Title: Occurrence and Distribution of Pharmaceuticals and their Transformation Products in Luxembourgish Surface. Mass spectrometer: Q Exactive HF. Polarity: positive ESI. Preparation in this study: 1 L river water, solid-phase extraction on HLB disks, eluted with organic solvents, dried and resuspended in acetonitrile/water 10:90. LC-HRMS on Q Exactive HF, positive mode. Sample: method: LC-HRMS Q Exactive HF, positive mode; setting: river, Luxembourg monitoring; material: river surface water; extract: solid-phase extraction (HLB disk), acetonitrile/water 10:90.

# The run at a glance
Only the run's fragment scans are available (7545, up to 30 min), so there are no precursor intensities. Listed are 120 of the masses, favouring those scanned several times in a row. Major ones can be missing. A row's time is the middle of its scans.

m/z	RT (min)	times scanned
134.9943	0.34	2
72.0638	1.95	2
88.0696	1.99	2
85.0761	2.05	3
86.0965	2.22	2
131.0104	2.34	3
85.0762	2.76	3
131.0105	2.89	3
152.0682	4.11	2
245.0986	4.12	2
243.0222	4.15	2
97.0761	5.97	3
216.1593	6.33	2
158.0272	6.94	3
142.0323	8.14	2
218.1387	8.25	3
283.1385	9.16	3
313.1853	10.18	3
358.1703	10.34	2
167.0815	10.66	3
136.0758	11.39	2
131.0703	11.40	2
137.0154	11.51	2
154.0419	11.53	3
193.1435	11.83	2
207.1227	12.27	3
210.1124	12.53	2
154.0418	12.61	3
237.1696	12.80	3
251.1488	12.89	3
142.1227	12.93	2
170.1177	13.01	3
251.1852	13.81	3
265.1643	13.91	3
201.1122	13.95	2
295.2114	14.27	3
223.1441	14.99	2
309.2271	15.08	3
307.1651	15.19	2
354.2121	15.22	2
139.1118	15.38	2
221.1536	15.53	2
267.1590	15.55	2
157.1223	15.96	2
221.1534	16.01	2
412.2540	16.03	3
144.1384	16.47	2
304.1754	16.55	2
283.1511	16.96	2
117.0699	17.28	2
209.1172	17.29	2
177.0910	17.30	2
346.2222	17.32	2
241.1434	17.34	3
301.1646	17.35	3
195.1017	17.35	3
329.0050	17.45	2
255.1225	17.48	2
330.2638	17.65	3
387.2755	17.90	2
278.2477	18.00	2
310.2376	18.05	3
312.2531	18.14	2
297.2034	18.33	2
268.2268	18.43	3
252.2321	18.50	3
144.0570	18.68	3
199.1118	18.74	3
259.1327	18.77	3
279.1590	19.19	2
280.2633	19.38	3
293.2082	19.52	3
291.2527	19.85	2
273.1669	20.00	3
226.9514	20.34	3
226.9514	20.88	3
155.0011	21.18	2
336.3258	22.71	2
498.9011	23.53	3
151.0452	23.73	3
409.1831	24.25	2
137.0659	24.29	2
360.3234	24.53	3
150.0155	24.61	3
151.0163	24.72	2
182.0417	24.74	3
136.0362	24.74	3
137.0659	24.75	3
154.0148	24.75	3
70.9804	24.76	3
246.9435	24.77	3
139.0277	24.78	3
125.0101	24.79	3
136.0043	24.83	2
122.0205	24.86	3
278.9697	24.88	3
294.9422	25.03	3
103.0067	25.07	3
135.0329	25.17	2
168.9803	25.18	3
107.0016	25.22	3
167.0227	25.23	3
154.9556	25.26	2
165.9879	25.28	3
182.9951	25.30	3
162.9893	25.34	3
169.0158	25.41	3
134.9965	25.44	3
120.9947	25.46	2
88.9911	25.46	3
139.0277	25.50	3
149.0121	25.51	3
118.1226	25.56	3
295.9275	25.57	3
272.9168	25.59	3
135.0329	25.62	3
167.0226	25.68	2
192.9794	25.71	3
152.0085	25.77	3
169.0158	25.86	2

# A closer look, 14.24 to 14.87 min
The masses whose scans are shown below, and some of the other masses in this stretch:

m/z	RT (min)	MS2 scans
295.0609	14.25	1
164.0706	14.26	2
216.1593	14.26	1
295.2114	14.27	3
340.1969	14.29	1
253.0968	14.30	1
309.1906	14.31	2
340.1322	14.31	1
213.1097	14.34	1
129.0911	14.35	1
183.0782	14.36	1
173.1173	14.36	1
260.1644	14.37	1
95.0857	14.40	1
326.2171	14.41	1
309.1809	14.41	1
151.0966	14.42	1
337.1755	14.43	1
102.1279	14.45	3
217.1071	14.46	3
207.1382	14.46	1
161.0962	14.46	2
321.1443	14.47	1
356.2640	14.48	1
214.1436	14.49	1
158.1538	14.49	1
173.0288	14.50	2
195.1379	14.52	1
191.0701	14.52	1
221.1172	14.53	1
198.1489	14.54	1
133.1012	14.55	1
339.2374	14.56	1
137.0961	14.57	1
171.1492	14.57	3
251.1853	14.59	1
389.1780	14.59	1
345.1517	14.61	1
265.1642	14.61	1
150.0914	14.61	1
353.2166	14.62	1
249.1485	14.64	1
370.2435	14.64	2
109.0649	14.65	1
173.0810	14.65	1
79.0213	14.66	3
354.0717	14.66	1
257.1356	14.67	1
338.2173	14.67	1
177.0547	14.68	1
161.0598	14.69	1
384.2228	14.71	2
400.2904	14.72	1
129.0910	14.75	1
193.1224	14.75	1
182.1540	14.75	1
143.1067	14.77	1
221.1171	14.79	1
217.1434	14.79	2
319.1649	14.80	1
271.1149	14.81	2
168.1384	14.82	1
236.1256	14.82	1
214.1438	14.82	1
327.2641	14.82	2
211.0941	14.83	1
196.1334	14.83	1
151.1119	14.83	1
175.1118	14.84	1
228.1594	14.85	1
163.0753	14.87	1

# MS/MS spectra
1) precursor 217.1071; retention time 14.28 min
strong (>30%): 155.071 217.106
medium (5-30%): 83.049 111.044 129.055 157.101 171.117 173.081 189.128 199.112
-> Ion C10H17O5+, likely [M+H]+ of C10H16O5; structure open. Estimated probability 0.76.
Peaks:
83.049: C5H7O+
111.044: C6H7O2+
129.055: C6H9O3+ loss of C4H8O2
155.071: C8H11O3+ loss of C2H6O2
173.081: C8H13O4+ loss of C2H4O
217.106: precursor

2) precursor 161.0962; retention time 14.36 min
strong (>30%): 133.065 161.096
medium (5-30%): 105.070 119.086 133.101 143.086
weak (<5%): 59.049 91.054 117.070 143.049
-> Ion formula C11H13O+; adduct and structure open. Estimated probability 0.99.
Peaks:
59.049: C3H7O+
91.054: C7H7+ loss of C4H6O
105.070: C8H9+ loss of C3H4O
117.070: C9H9+ loss of C2H4O
119.086: C9H11+ loss of C2H2O
133.065: C9H9O+ loss of C2H4
133.101: C10H13+ loss of CO
143.086: C11H11+ loss of H2O
161.096: precursor

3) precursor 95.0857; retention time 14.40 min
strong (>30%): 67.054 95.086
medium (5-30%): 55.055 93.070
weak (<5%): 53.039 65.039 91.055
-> Ion formula C7H11+; adduct and structure open. Estimated probability 1.00.
Peaks:
55.055: C4H7+ loss of C3H4
65.039: C5H5+ loss of C2H6
67.054: C5H7+ loss of C2H4
95.086: precursor

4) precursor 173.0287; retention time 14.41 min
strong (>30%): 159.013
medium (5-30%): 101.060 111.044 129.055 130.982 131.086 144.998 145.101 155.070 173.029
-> Formula: undetermined. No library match.

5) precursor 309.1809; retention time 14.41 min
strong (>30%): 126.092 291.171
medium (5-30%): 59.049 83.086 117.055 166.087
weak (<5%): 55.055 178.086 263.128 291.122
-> Ion formula C16H25N2O4+; adduct and structure open. This scan alone may not settle the call. Estimated probability 0.90.
Peaks:
55.055: C4H7+
59.049: C3H7O+
83.086: C6H11+
117.055: C5H9O3+
126.092: C7H12NO+
166.087: C9H12NO2+
178.086: C10H12NO2+
291.171: C16H23N2O3+ loss of H2O

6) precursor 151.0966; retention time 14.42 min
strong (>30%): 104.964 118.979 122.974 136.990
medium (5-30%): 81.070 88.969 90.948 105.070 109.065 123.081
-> Ion C6H15O4+, likely [M+H]+ of C6H14O4; structure open. Much of the strong signal is not assigned to this ion.

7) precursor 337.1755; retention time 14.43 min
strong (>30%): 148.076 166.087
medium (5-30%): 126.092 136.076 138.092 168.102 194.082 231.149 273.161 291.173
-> Ion C17H25N2O5+, likely [M+H]+ of C17H24N2O5; structure open. Estimated probability 0.81.
Peaks:
126.092: C7H12NO+
136.076: C8H10NO+
138.092: C8H12NO+
148.076: C9H10NO+
166.087: C9H12NO2+
168.102: C9H14NO2+
194.082: C10H12NO3+
231.149: C14H19N2O+
273.161: C16H21N2O2+ loss of CH2O2 + H2O

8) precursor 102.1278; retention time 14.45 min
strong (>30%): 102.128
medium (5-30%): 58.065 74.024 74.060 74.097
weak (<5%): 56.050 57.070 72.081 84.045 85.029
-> Ion C6H16N+, likely [M+H]+ of C6H15N; structure open. Estimated probability 0.99.
Peaks:
57.070: C4H9+ loss of C2H7N
58.065: C3H8N+ loss of C3H8
72.081: C4H10N+ loss of C2H6
74.097: C4H12N+ loss of C2H4
102.128: precursor
Possible structures for C6H15N [M+H]+ (probability):
Triethylamine, CCN(CC)CC: 57%
hexylamine, CCCCCCN: 4%
other: 39%

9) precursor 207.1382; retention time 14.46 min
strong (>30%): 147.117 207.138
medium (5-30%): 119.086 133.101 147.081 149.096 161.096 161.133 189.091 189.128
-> Ion formula C13H19O2+; adduct and structure open. Estimated probability 1.00.
Peaks:
119.086: C9H11+ loss of C4H8O2
133.101: C10H13+ loss of C3H6O2
147.081: C10H11O+ loss of C3H8O
147.117: C11H15+ loss of C2H4O2
149.096: C10H13O+ loss of C3H6O
161.096: C11H13O+ loss of C2H6O
161.133: C12H17+ loss of CH2O2
189.128: C13H17O+ loss of H2O
207.138: precursor

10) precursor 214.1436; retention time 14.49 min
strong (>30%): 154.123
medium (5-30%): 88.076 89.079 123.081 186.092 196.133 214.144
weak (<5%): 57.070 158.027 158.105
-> Ion C11H20NO3+, likely [M+H]+ of C11H19NO3; structure open. Estimated probability 0.84.
Peaks:
57.070: C4H9+
88.076: C4H10NO+
123.081: C8H11O+ loss of C3H9NO2
154.123: C9H16NO+ loss of C2H4O2
196.133: C11H18NO2+ loss of H2O
214.144: precursor

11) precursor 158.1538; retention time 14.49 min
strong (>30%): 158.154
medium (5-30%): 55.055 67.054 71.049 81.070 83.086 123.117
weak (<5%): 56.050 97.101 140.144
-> Ion C9H20NO+, likely [M+H]+ of C9H19NO; structure open. Estimated probability 0.91.
Peaks:
55.055: C4H7+
56.050: C3H6N+
67.054: C5H7+
71.049: C4H7O+ loss of C5H13N
81.070: C6H9+
83.086: C6H11+ loss of C3H9NO
97.101: C7H13+ loss of C2H7NO
123.117: C9H15+ loss of H2O + NH3
140.144: C9H18N+ loss of H2O
158.154: precursor

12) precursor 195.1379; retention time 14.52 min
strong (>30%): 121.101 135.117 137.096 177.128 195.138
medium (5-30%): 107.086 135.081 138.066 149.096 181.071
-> Ion formula C12H19O2+; adduct and structure open. Estimated probability 1.00.
Peaks:
107.086: C8H11+ loss of C4H8O2
121.101: C9H13+ loss of C3H6O2
135.081: C9H11O+ loss of C3H8O
135.117: C10H15+ loss of C2H4O2
137.096: C9H13O+ loss of C3H6O
149.096: C10H13O+ loss of C2H6O
177.128: C12H17O+ loss of H2O
195.138: precursor

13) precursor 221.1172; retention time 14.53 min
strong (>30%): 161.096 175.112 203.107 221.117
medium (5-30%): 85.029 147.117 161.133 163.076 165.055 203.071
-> Ion formula C13H17O3+; adduct and structure open. Estimated probability 1.00.
Peaks:
85.029: C4H5O2+
147.117: C11H15+ loss of C2H2O3
161.096: C11H13O+ loss of C2H4O2
163.076: C10H11O2+ loss of C3H6O
165.055: C9H9O3+ loss of C4H8
175.112: C12H15O+ loss of CH2O2
203.107: C13H15O2+ loss of H2O
221.117: precursor

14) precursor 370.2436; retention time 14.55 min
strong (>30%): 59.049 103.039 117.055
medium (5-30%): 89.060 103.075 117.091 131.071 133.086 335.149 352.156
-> Ion C16H36NO8+, likely [M+NH4]+ of C16H32O8; structure open. Estimated probability 0.91. Likely class: Carboxylic acids and derivatives.
Peaks:
59.049: C3H7O+
89.060: C4H9O2+
103.039: C4H7O3+
103.075: C5H11O2+
117.055: C5H9O3+
117.091: C6H13O2+
131.071: C6H11O3+
133.086: C6H13O3+

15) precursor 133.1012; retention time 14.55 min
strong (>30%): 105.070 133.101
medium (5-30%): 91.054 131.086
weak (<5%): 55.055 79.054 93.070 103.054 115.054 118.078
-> Ion formula C10H13+; adduct and structure open. Estimated probability 1.00.
Peaks:
79.054: C6H7+ loss of C4H6
91.054: C7H7+ loss of C3H6
105.070: C8H9+ loss of C2H4
133.101: precursor

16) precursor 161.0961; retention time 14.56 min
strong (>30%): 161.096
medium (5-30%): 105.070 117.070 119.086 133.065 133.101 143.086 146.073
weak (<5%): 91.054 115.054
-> Ion formula C11H13O+; adduct and structure open. Estimated probability 0.99.
Peaks:
91.054: C7H7+ loss of C4H6O
105.070: C8H9+ loss of C3H4O
115.054: C9H7+ loss of C2H6O
117.070: C9H9+ loss of C2H4O
119.086: C9H11+ loss of C2H2O
133.065: C9H9O+ loss of C2H4
133.101: C10H13+ loss of CO
143.086: C11H11+ loss of H2O
146.073: C10H10O+•
161.096: precursor

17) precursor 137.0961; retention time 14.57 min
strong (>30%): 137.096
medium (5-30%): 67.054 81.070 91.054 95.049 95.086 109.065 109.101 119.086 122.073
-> Ion formula C9H13O+; adduct and structure open. Estimated probability 1.00.
Peaks:
67.054: C5H7+ loss of C4H6O
81.070: C6H9+ loss of C3H4O
91.054: C7H7+ loss of C2H6O
95.049: C6H7O+ loss of C3H6
95.086: C7H11+ loss of C2H2O
109.065: C7H9O+ loss of C2H4
109.101: C8H13+ loss of CO
119.086: C9H11+ loss of H2O
122.073: C8H10O+•
137.096: precursor

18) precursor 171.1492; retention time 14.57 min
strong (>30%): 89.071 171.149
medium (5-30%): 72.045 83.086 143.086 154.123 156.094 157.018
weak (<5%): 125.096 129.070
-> [M+H]+ of C9H18N2O; a weak lead is 3-Cyclohexyl-1,1-dimethylurea, CN(C)C(=O)NC1CCCCC1 or something close to it. Estimated probability 0.55.
Peaks:
72.045: C3H6NO+ loss of C6H13N
83.086: C6H11+ loss of C3H8N2O
89.071: C3H9N2O+ loss of C6H10
125.096: C8H13O+ loss of CH6N2
154.123: C9H16NO+ loss of NH3
171.149: precursor
Possible structures for C9H18N2O [M+H]+ (probability):
3-Cyclohexyl-1,1-dimethylurea, CN(C)C(=O)NC1CCCCC1: 28%
other: 72%

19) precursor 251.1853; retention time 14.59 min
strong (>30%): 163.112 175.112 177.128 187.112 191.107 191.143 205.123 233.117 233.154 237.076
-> Best ion formula, uncertain: C12H27O5+. Much of the strong signal is not assigned to this ion.

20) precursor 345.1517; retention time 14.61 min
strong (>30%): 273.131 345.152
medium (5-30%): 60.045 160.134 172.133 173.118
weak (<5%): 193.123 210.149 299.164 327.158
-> Best ion formula, uncertain: C14H26NaO8+. This scan alone may not settle the call.

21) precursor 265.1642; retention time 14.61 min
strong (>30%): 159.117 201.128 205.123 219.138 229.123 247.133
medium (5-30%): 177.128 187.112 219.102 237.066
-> Fragments with one fitting formula: 159.117 C12H15+. Formula: undetermined. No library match.

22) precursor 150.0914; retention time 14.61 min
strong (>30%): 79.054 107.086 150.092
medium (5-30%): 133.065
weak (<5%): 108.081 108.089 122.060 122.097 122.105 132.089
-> Ion formula C9H12NO+; adduct and structure open. Estimated probability 1.00.
Peaks:
79.054: C6H7+ loss of C3H5NO
107.086: C8H11+ loss of HNCO
108.081: C7H10N+ loss of C2H2O
122.060: C7H8NO+ loss of C2H4
122.097: C8H12N+ loss of CO
133.065: C9H9O+ loss of NH3
150.092: precursor

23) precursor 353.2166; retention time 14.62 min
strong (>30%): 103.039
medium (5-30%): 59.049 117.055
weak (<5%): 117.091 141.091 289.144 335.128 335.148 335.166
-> Comes out with scan 14, and the two masses fit one molecule, C16H32O8, as [M+NH4]+ there and [M+H]+ here. That would make the ion C16H33O8+.
Peaks:
59.049: C3H7O+
103.039: C4H7O3+
117.055: C5H9O3+

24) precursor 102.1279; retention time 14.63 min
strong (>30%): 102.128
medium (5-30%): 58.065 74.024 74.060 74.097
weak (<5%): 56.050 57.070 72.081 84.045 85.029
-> Ion C6H16N+, likely [M+H]+ of C6H15N; structure open. Estimated probability 0.99.
Peaks:
57.070: C4H9+ loss of C2H7N
58.065: C3H8N+ loss of C3H8
72.081: C4H10N+ loss of C2H6
74.097: C4H12N+ loss of C2H4
102.128: precursor
Possible structures for C6H15N [M+H]+ (probability):
Triethylamine, CCN(CC)CC: 57%
hexylamine, CCCCCCN: 4%
other: 39%

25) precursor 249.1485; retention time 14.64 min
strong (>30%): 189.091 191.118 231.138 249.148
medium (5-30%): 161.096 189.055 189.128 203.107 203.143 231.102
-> Ion C15H21O3+, likely [M+H]+ of C15H20O3; structure open. Estimated probability 0.87.
Peaks:
161.096: C11H13O+ loss of C4H8O2
189.091: C12H13O2+ loss of C3H8O
189.128: C13H17O+ loss of C2H4O2
203.107: C13H15O2+ loss of C2H6O
203.143: C14H19O+ loss of CH2O2
231.138: C15H19O2+ loss of H2O
249.148: precursor

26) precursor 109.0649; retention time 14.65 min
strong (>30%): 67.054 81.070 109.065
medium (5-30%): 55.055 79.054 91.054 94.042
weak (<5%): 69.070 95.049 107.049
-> Ion formula C7H9O+; adduct and structure open. Estimated probability 1.00.
Peaks:
55.055: C4H7+ loss of C3H2O
67.054: C5H7+ loss of C2H2O
79.054: C6H7+ loss of CH2O
81.070: C6H9+ loss of CO
91.054: C7H7+ loss of H2O
94.042: C6H6O+•
109.065: precursor

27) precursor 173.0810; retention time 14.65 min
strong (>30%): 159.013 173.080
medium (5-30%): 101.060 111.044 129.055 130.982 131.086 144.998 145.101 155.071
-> Best ion formula, uncertain: C8H13O4+. May be an in-source fragment.

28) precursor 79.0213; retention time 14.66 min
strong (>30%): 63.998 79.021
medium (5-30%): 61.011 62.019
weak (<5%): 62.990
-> [M+H]+ of C2H6OS: Dimethyl sulfoxide, C[S+](C)[O-]. Estimated probability 0.90.
Peaks:
61.011: C2H5S+ loss of H2O
79.021: precursor
Possible structures for C2H6OS [M+H]+ (probability):
Dimethyl sulfoxide, C[S+](C)[O-]: 90%
other: 10%

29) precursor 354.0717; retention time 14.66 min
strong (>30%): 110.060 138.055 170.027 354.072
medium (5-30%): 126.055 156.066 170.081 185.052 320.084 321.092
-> Putatively 4'-O-Demethyl pantoprazole sulfide (C15H13F2N3O3S, [M+H]+): COc1c(CSc2nc3ccc(OC(F)F)cc3[nH]2)[nH]ccc1=O.
Peaks:
110.060: C6H8NO+
126.055: C6H8NO2+
138.055: C7H8NO2+
170.027: C7H8NO2S+
320.084: C15H12F2N3O3+ loss of H2S
321.092: C15H13F2N3O3+•
354.072: precursor

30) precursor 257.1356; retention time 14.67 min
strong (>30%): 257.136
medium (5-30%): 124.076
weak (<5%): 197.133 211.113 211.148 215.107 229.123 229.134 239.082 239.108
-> Formula: undetermined. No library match.

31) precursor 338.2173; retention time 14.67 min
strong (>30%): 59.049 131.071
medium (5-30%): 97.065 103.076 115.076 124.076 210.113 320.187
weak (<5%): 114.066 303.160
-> Best ion formula, uncertain: C15H32NO7+. Estimated probability 0.75.
Peaks:
59.049: C3H7O+
97.065: C6H9O+
103.076: C5H11O2+
115.076: C6H11O2+
131.071: C6H11O3+

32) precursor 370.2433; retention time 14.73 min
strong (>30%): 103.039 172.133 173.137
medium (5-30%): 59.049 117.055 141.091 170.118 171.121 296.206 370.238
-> [M+H]+ of C19H32N2O5; a weak lead is Perindopril, CCCC(NC(C)C(=O)N1C(C(=O)O)CC2CCCCC21)C(=O)OCC or something close to it. What was isolated is the M+1 isotope of that ion. Estimated probability 0.52.

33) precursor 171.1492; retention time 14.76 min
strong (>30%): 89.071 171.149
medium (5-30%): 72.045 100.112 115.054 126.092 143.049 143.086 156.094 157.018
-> Ion C9H19N2O+, likely [M+H]+ of C9H18N2O; structure open. Estimated probability 0.82.
Peaks:
72.045: C3H6NO+ loss of C6H13N
89.071: C3H9N2O+ loss of C6H10
100.112: C6H14N+ loss of C3H5NO
126.092: C7H12NO+ loss of C2H7N
171.149: precursor
Possible structures for C9H18N2O [M+H]+ (probability):
3-Cyclohexyl-1,1-dimethylurea, CN(C)C(=O)NC1CCCCC1: 13%
other: 87%

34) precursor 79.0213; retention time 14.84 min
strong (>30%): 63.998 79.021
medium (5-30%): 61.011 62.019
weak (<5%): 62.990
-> [M+H]+ of C2H6OS: Dimethyl sulfoxide, C[S+](C)[O-]. Estimated probability 0.90.
Peaks:
61.011: C2H5S+ loss of H2O
79.021: precursor
Possible structures for C2H6OS [M+H]+ (probability):
Dimethyl sulfoxide, C[S+](C)[O-]: 90%
other: 10%

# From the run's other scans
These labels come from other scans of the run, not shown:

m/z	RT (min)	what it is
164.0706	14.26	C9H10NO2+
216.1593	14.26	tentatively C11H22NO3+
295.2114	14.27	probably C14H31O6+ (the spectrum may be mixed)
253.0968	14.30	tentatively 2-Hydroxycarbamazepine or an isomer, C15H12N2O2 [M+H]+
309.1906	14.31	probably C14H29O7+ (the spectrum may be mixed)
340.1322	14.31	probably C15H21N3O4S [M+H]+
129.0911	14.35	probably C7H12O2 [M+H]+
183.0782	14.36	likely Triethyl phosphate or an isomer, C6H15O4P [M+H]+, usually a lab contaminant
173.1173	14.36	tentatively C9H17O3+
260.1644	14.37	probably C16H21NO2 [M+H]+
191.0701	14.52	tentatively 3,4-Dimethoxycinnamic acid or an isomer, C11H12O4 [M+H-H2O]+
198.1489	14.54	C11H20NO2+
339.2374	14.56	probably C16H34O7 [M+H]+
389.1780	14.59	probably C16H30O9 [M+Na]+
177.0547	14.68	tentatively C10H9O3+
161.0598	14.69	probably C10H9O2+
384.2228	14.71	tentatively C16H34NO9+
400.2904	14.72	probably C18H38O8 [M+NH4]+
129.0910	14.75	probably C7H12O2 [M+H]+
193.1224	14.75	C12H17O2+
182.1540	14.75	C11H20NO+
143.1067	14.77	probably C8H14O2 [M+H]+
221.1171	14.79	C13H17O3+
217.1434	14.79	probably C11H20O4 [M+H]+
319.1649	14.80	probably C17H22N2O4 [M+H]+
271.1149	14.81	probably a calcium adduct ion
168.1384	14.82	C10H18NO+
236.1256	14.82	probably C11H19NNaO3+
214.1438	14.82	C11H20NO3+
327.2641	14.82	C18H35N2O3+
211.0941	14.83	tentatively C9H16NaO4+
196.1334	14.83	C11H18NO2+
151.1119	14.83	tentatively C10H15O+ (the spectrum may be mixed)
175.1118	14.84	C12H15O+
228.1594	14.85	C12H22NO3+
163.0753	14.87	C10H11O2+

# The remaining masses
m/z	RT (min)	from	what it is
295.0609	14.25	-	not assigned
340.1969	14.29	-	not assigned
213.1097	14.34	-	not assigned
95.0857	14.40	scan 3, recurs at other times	C7H11+ (perhaps background, or a peak's tail)
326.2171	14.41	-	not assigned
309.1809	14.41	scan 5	probably C16H25N2O4+
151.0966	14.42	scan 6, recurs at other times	probably C6H14O4 [M+H]+ (the spectrum may be mixed) (perhaps background, or a peak's tail)
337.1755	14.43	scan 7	probably C17H24N2O5 [M+H]+
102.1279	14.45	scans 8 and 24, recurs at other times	probably C6H15N [M+H]+ (perhaps background, or a peak's tail)
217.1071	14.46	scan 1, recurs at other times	probably C10H16O5 [M+H]+ (perhaps background, or a peak's tail)
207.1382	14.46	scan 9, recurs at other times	C13H19O2+ (perhaps background, or a peak's tail)
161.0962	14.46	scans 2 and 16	C11H13O+
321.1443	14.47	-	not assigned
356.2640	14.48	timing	probably [M+NH4]+ of the molecule that gives 339.2374 (C16H34O7)
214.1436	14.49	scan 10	probably C11H19NO3 [M+H]+
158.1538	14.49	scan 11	probably C9H19NO [M+H]+
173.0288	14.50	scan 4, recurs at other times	not assigned (perhaps background, or a peak's tail)
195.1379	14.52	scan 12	C12H19O2+
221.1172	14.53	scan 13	C13H17O3+
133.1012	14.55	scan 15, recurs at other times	C10H13+ (perhaps background, or a peak's tail)
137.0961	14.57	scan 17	C9H13O+
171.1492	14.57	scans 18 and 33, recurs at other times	tentatively 3-Cyclohexyl-1,1-dimethylurea or an isomer, C9H18N2O [M+H]+ (perhaps background, or a peak's tail)
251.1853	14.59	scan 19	tentatively C12H27O5+ (the spectrum may be mixed)
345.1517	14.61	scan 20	tentatively C14H26NaO8+
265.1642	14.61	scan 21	not assigned
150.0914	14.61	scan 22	C9H12NO+
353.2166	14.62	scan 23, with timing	probably [M+H]+ of the molecule that gives 370.2435 (C16H32O8)
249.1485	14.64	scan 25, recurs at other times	probably C15H20O3 [M+H]+ (perhaps background, or a peak's tail)
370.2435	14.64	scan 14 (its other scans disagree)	probably C16H32O8 [M+NH4]+
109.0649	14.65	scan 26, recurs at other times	C7H9O+ (perhaps background, or a peak's tail)
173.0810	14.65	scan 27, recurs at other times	tentatively C8H13O4+ (perhaps background, or a peak's tail)
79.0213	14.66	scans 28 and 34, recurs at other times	Dimethyl sulfoxide, C2H6OS [M+H]+, usually a lab contaminant (perhaps background, or a peak's tail)
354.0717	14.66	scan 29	putatively 4'-O-Demethyl pantoprazole sulfide, C15H13F2N3O3S [M+H]+
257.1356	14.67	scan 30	not assigned
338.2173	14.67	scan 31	tentatively C15H32NO7+

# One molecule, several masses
- At 14.56 min, 2 masses probably come from one molecule, C16H34O7: 339.2374 [M+H]+ and 356.2640 [M+NH4]+.
- At 14.64 min, 2 masses probably come from one molecule, C16H32O8: 370.2435 [M+NH4]+ and 353.2166 [M+H]+.